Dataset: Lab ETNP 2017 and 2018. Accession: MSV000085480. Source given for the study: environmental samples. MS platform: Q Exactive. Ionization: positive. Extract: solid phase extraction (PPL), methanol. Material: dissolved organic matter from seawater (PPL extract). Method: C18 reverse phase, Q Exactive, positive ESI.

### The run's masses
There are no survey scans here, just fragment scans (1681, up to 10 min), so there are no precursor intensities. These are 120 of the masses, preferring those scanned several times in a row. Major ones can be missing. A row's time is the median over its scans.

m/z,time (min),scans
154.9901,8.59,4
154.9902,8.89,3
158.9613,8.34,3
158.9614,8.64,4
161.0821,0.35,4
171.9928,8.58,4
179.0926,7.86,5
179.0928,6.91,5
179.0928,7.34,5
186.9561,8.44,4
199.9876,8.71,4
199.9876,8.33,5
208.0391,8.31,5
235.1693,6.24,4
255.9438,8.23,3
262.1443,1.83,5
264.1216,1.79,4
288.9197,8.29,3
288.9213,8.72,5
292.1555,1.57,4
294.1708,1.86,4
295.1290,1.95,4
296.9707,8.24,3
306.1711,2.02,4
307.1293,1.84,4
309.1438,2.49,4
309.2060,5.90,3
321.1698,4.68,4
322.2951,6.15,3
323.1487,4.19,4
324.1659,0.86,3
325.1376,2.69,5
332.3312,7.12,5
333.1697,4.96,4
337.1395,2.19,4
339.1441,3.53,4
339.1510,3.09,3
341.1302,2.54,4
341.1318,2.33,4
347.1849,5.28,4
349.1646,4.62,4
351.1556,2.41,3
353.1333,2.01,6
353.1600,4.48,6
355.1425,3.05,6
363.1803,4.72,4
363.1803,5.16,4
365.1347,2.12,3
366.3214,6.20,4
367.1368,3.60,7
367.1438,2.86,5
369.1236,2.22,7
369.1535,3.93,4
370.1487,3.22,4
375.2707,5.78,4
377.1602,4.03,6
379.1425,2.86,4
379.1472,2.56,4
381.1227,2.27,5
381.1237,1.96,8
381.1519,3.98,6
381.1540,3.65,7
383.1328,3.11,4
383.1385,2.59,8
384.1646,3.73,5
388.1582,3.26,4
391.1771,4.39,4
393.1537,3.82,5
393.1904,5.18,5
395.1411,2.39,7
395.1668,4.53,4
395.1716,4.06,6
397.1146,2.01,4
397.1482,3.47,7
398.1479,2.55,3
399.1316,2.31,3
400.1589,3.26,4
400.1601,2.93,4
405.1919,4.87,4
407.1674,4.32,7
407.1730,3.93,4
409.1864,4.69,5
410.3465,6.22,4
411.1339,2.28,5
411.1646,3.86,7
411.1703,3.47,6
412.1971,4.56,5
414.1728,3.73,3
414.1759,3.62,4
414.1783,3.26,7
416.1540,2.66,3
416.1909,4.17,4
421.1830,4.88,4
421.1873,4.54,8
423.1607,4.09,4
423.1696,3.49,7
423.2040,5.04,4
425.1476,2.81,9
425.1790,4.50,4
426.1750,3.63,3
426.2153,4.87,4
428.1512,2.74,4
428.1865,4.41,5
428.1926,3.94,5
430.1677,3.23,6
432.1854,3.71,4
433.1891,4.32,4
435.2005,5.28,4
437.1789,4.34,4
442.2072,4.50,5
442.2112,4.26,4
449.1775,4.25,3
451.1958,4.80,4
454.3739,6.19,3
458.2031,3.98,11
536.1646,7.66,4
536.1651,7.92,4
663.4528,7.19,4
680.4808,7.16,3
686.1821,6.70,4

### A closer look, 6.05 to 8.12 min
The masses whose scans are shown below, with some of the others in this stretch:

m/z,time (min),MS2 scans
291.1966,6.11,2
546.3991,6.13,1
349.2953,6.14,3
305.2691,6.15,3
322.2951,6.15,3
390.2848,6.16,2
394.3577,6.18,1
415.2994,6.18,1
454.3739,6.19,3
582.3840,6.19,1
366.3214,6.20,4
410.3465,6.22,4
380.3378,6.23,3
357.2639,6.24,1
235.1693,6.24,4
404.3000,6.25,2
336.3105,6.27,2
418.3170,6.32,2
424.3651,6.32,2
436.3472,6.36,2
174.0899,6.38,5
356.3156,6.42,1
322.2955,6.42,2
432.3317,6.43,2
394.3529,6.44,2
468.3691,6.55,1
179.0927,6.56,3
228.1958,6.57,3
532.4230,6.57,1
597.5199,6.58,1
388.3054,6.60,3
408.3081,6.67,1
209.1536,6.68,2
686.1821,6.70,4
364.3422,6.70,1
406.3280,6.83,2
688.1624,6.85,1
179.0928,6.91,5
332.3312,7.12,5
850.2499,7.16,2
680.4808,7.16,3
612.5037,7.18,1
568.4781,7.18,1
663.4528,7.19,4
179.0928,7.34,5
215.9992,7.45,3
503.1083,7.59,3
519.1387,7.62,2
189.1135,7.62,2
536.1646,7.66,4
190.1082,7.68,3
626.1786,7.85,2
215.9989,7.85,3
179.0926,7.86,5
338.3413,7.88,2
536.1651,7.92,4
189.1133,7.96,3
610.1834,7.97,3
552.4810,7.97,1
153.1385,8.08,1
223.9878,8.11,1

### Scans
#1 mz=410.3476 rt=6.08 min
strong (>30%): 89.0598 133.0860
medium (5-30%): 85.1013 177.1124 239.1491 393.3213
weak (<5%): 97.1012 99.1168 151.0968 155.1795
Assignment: Losses from the precursor: NH3 to 393.3213. [M+NH4]+ of C21H44O6; a weak lead is 2-[2-[2-[2-(2-undecoxyethoxy)ethoxy]ethoxy]ethoxy]ethanol, CCCCCCCCCCCOCCOCCOCCOCCOCCO or something close to it. Confidence 0.66. Likely class: Organooxygen compounds.

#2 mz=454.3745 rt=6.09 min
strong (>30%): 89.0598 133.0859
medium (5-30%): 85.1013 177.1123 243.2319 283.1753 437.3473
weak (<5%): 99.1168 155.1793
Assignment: Losses from the precursor: NH3 to 437.3473. [M+NH4]+ of C23H48O7; a weak lead is CCCCCCCCCCCOCCOCCOCCOCCOCCOCCO or something close to it. Confidence 0.66. Likely class: Organooxygen compounds.

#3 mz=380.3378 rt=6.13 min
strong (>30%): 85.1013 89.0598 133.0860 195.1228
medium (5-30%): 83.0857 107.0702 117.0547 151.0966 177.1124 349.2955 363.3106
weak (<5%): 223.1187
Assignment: Losses from the precursor: NH3 to 363.3106, CH5N to 349.2955. Likely 3,6,9,12-Tetraoxatetracosan-1-ol, CCCCCCCCCCCCOCCOCCOCCOCCO or a close isomer (C20H42O5, [M+NH4]+). Confidence 0.82. Likely class: Organooxygen compounds.

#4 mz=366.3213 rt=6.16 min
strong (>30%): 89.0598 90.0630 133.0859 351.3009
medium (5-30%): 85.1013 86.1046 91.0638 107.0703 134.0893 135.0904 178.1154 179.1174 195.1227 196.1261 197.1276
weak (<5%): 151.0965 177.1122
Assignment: Likely formula C19H40O5 ([M+NH4]+, ion C19H44NO5+).

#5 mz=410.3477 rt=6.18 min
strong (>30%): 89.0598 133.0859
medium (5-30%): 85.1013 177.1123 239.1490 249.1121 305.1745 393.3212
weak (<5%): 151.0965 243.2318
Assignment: Losses from the precursor: NH3 to 393.3212. [M+NH4]+ of C21H44O6; a weak lead is 2-[2-[2-[2-(2-undecoxyethoxy)ethoxy]ethoxy]ethoxy]ethanol, CCCCCCCCCCCOCCOCCOCCOCCOCCO or something close to it. Confidence 0.66. Likely class: Organooxygen compounds.

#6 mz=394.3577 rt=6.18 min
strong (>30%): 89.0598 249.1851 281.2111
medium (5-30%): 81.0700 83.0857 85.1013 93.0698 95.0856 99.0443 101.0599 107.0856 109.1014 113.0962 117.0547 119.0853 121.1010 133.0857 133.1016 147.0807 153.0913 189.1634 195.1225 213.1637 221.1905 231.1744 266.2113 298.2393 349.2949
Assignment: Low-mass fragments fit 133.0857 C6H13O3+, 101.0599 C5H9O2+, 95.0856 C7H11+, 89.0598 C4H9O2+, 85.1013 C6H13+. No formula scored well. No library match.

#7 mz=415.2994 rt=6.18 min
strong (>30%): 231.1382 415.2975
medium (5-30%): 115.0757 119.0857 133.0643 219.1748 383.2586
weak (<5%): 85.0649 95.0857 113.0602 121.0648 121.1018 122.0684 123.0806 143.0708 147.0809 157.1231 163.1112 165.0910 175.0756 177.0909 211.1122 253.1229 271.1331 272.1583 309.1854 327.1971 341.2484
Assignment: Low-mass fragments fit 143.0708 C7H11O3+, 133.0643 C9H9O+, 119.0857 C9H11+, 115.0757 C6H11O2+, 95.0857 C7H11+. No formula scored well. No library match.

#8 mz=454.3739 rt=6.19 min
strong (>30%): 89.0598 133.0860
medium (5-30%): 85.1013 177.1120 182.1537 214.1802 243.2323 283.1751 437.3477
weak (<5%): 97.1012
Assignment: Losses from the precursor: NH3 to 437.3477. [M+NH4]+ of C23H48O7; a weak lead is CCCCCCCCCCCOCCOCCOCCOCCOCCOCCO or something close to it. Confidence 0.65. Likely class: Organooxygen compounds.

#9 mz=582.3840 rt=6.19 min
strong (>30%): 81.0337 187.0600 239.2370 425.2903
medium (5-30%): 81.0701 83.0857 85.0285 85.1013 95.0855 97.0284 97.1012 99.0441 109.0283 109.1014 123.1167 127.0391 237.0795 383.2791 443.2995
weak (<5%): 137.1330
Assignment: [M+NH4]+ of C28H52O11; a weak lead is CCCCCCCCCCCCCCCC(=O)OC1C(O)C(COC(C)=O)OC(OCC(O)C(O)CO)C1O or something close to it. Confidence 0.51. Likely class: Saccharolipids.

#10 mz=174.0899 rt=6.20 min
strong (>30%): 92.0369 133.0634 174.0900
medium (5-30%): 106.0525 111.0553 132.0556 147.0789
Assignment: Losses from the precursor: HCN to 147.0789. Low-mass fragments fit 132.0556 C7H6N3+. No formula scored well. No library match.

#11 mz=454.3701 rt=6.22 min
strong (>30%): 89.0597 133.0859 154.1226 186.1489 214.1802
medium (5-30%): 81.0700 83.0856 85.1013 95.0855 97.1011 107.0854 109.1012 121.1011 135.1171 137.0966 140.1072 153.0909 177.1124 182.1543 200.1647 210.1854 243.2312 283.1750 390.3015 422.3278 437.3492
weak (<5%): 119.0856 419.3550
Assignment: Low-mass fragments fit 154.1226 C9H16NO+, 133.0859 C6H13O3+, 95.0855 C7H11+, 89.0597 C4H9O2+, 85.1013 C6H13+. No formula scored well. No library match.

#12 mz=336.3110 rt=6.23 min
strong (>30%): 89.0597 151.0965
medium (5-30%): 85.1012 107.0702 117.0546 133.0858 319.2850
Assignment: Likely Triethylene Glycol Monododecyl Ether, CCCCCCCCCCCCOCCOCCOCCO or a close isomer (C18H38O4, [M+NH4]+). Confidence 0.71. Likely class: Organooxygen compounds.

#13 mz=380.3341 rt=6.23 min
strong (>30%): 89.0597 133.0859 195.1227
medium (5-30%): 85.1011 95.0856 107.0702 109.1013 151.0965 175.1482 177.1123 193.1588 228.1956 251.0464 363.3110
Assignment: Low-mass fragments fit 133.0859 C6H13O3+, 109.1013 C8H13+, 107.0702 C4H11O3+, 89.0597 C4H9O2+, 85.1011 C6H13+. No formula scored well. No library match.

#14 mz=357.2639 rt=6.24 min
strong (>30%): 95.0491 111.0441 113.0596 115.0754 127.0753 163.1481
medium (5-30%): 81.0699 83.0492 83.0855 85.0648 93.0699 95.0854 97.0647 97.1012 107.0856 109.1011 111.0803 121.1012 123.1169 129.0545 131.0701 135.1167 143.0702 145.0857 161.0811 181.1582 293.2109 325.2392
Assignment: Likely formula C20H36O5 ([M+H]+, ion C20H37O5+). Confidence 0.82.

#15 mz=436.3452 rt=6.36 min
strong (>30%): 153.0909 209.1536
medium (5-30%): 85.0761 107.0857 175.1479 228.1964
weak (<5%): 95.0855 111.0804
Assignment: Low-mass fragments fit 107.0857 C8H11+, 85.0761 C4H9N2+. Ranked ion formulas (unconfirmed): C23H50NO4S+, score 0.19. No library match.

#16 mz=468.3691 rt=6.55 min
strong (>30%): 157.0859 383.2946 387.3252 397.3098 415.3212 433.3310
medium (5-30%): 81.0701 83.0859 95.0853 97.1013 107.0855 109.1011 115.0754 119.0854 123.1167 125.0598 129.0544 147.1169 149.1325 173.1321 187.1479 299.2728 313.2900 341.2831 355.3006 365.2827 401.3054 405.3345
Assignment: Likely formula C27H46O5 ([M+NH4]+, ion C27H50NO5+). Confidence 0.99.

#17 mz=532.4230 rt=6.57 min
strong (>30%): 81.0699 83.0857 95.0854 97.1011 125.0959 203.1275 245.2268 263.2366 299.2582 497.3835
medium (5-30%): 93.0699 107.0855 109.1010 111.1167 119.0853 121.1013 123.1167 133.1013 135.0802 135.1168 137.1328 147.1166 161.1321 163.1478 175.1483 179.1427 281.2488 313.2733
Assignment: Likely formula C29H54O7 ([M+NH4]+, ion C29H58NO7+). Confidence 1.00.

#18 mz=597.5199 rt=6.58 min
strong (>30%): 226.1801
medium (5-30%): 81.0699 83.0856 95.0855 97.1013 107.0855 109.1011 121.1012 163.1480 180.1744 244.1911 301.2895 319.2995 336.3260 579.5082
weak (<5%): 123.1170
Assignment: Best ion formula, uncertain: C35H69N2O5+. Confidence 0.86.

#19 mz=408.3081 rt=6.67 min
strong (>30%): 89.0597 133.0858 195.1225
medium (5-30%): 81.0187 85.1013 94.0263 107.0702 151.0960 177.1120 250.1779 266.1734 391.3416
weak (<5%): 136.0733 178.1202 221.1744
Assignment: Likely formula C22H43NO4 ([M+Na]+, ion C22H43NNaO4+). Confidence 0.75.

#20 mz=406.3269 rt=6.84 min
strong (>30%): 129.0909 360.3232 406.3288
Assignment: Formula C20H43N3O5 ([M+H]+), rings plus double bonds: 1. No structure assigned.

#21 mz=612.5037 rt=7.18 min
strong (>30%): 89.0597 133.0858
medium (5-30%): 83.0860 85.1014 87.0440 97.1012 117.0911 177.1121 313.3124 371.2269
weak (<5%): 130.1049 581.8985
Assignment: [M+NH4]+ of C32H66O9; a weak lead is CCCCCCCCCCCCCCCCOCCOCCOCCOCCOCCOCCOCCOCCO or something close to it. Confidence 0.53. Likely class: Organooxygen compounds.

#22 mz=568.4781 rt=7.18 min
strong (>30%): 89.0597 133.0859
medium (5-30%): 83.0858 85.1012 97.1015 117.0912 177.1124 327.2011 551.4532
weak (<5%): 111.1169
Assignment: [M+NH4]+ of C30H62O8; a weak lead is CCCCCCCCCCCCCCCCOCCOCCOCCOCCOCCOCCOCCO or something close to it. Confidence 0.68. Likely class: Organooxygen compounds.

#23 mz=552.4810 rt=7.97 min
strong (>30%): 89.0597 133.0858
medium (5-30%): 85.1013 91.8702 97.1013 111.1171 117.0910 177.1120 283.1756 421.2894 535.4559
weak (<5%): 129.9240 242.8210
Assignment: Losses from the precursor: NH3 to 535.4559. [M+NH4]+ of C30H62O7; a weak lead is CCCCCCCCCCCCCCCCCCOCCOCCOCCOCCOCCOCCO or something close to it. Confidence 0.63. Likely class: Organooxygen compounds.

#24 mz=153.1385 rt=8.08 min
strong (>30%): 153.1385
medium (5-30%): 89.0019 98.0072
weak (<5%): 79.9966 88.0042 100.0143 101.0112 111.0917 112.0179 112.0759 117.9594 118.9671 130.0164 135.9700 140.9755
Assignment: Losses from the precursor: C3H6 to 111.0917. Low-mass fragments fit 111.0917 C6H11N2+. No formula scored well. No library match.

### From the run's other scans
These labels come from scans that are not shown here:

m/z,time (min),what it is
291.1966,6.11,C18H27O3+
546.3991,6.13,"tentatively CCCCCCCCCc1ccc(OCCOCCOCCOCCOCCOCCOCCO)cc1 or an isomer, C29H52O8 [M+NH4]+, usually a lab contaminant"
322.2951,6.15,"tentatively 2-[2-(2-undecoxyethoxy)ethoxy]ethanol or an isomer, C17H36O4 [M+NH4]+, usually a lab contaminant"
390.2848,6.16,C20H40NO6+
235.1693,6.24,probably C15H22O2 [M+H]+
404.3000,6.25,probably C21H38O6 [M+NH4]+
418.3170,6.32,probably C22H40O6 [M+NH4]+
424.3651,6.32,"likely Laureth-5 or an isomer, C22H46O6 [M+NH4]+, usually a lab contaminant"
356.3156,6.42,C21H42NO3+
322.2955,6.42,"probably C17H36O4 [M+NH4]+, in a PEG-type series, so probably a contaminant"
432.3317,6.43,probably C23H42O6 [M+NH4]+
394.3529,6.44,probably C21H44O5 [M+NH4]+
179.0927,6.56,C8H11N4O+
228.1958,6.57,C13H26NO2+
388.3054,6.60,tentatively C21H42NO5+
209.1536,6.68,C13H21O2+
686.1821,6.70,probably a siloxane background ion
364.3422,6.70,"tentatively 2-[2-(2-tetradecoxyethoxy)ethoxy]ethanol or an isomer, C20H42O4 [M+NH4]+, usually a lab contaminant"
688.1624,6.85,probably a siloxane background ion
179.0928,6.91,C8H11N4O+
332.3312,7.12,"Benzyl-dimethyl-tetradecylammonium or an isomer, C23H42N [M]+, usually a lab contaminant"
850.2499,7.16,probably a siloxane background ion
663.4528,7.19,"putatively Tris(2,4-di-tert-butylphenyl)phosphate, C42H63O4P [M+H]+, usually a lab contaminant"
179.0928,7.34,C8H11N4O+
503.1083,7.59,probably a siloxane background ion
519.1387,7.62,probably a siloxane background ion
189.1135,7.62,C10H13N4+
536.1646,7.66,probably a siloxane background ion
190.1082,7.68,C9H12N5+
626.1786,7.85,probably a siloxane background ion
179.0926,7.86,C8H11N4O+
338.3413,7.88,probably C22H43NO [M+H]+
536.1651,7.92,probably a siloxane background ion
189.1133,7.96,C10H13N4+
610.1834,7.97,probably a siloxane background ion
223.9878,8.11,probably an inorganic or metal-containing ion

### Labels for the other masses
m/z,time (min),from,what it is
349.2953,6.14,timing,"probably [M+H]+ of the molecule that gives 366.3214 (C19H40O5), in a PEG-type series, so probably a contaminant"
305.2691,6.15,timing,"probably [M+H]+ of the molecule that gives 322.2951 (tentatively 2-[2-(2-undecoxyethoxy)ethoxy]ethanol or an isomer), usually a lab contaminant"
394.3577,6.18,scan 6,not assigned
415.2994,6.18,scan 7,not assigned
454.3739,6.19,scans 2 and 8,"tentatively CCCCCCCCCCCOCCOCCOCCOCCOCCOCCO or an isomer, C23H48O7 [M+NH4]+, usually a lab contaminant"
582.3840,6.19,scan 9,"tentatively CCCCCCCCCCCCCCCC(=O)OC1C(O)C(COC(C)=O)OC(OCC(O)C(O)CO)C1O or an isomer, C28H52O11 [M+NH4]+"
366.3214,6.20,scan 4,"probably C19H40O5 [M+NH4]+, in a PEG-type series, so probably a contaminant"
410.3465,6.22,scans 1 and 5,"tentatively 2-[2-[2-[2-(2-undecoxyethoxy)ethoxy]ethoxy]ethoxy]ethanol or an isomer, C21H44O6 [M+NH4]+, usually a lab contaminant"
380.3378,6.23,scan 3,"likely 3,6,9,12-Tetraoxatetracosan-1-ol or an isomer, C20H42O5 [M+NH4]+, usually a lab contaminant"
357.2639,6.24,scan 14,probably C20H36O5 [M+H]+
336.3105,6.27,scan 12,"likely Triethylene Glycol Monododecyl Ether or an isomer, C18H38O4 [M+NH4]+, usually a lab contaminant"
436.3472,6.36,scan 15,not assigned
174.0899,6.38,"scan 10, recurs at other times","not assigned (perhaps background, or a peak's tail)"
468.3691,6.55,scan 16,probably C27H46O5 [M+NH4]+
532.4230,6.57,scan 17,probably C29H54O7 [M+NH4]+
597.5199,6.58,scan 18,tentatively C35H69N2O5+
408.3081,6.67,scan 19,probably C22H43NO4 [M+Na]+
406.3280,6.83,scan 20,probably C20H43N3O5 [M+H]+
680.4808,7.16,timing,"probably [M+NH4]+ of the molecule that gives 663.4528 (putatively Tris(2,4-di-tert-butylphenyl)phosphate), usually a lab contaminant"
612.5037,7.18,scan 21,"tentatively CCCCCCCCCCCCCCCCOCCOCCOCCOCCOCCOCCOCCOCCO or an isomer, C32H66O9 [M+NH4]+, usually a lab contaminant"
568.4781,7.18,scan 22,"tentatively CCCCCCCCCCCCCCCCOCCOCCOCCOCCOCCOCCOCCO or an isomer, C30H62O8 [M+NH4]+, usually a lab contaminant"
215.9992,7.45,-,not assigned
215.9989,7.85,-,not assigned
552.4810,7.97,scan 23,"tentatively CCCCCCCCCCCCCCCCCCOCCOCCOCCOCCOCCOCCO or an isomer, C30H62O7 [M+NH4]+, usually a lab contaminant"
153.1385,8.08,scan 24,not assigned

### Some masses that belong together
- At 6.15 min, 2 masses probably come from one molecule, tentatively 2-[2-(2-undecoxyethoxy)ethoxy]ethanol or an isomer (C17H36O4), usually a lab contaminant: 322.2951 [M+NH4]+ and 305.2691 [M+H]+.
- At 6.20 min, 2 masses probably come from one molecule, C19H40O5, in a PEG-type series, so probably a contaminant: 366.3214 [M+NH4]+ and 349.2953 [M+H]+.
- At 7.19 min, 2 masses probably come from one molecule, putatively Tris(2,4-di-tert-butylphenyl)phosphate (C42H63O4P), usually a lab contaminant: 663.4528 [M+H]+ and 680.4808 [M+NH4]+.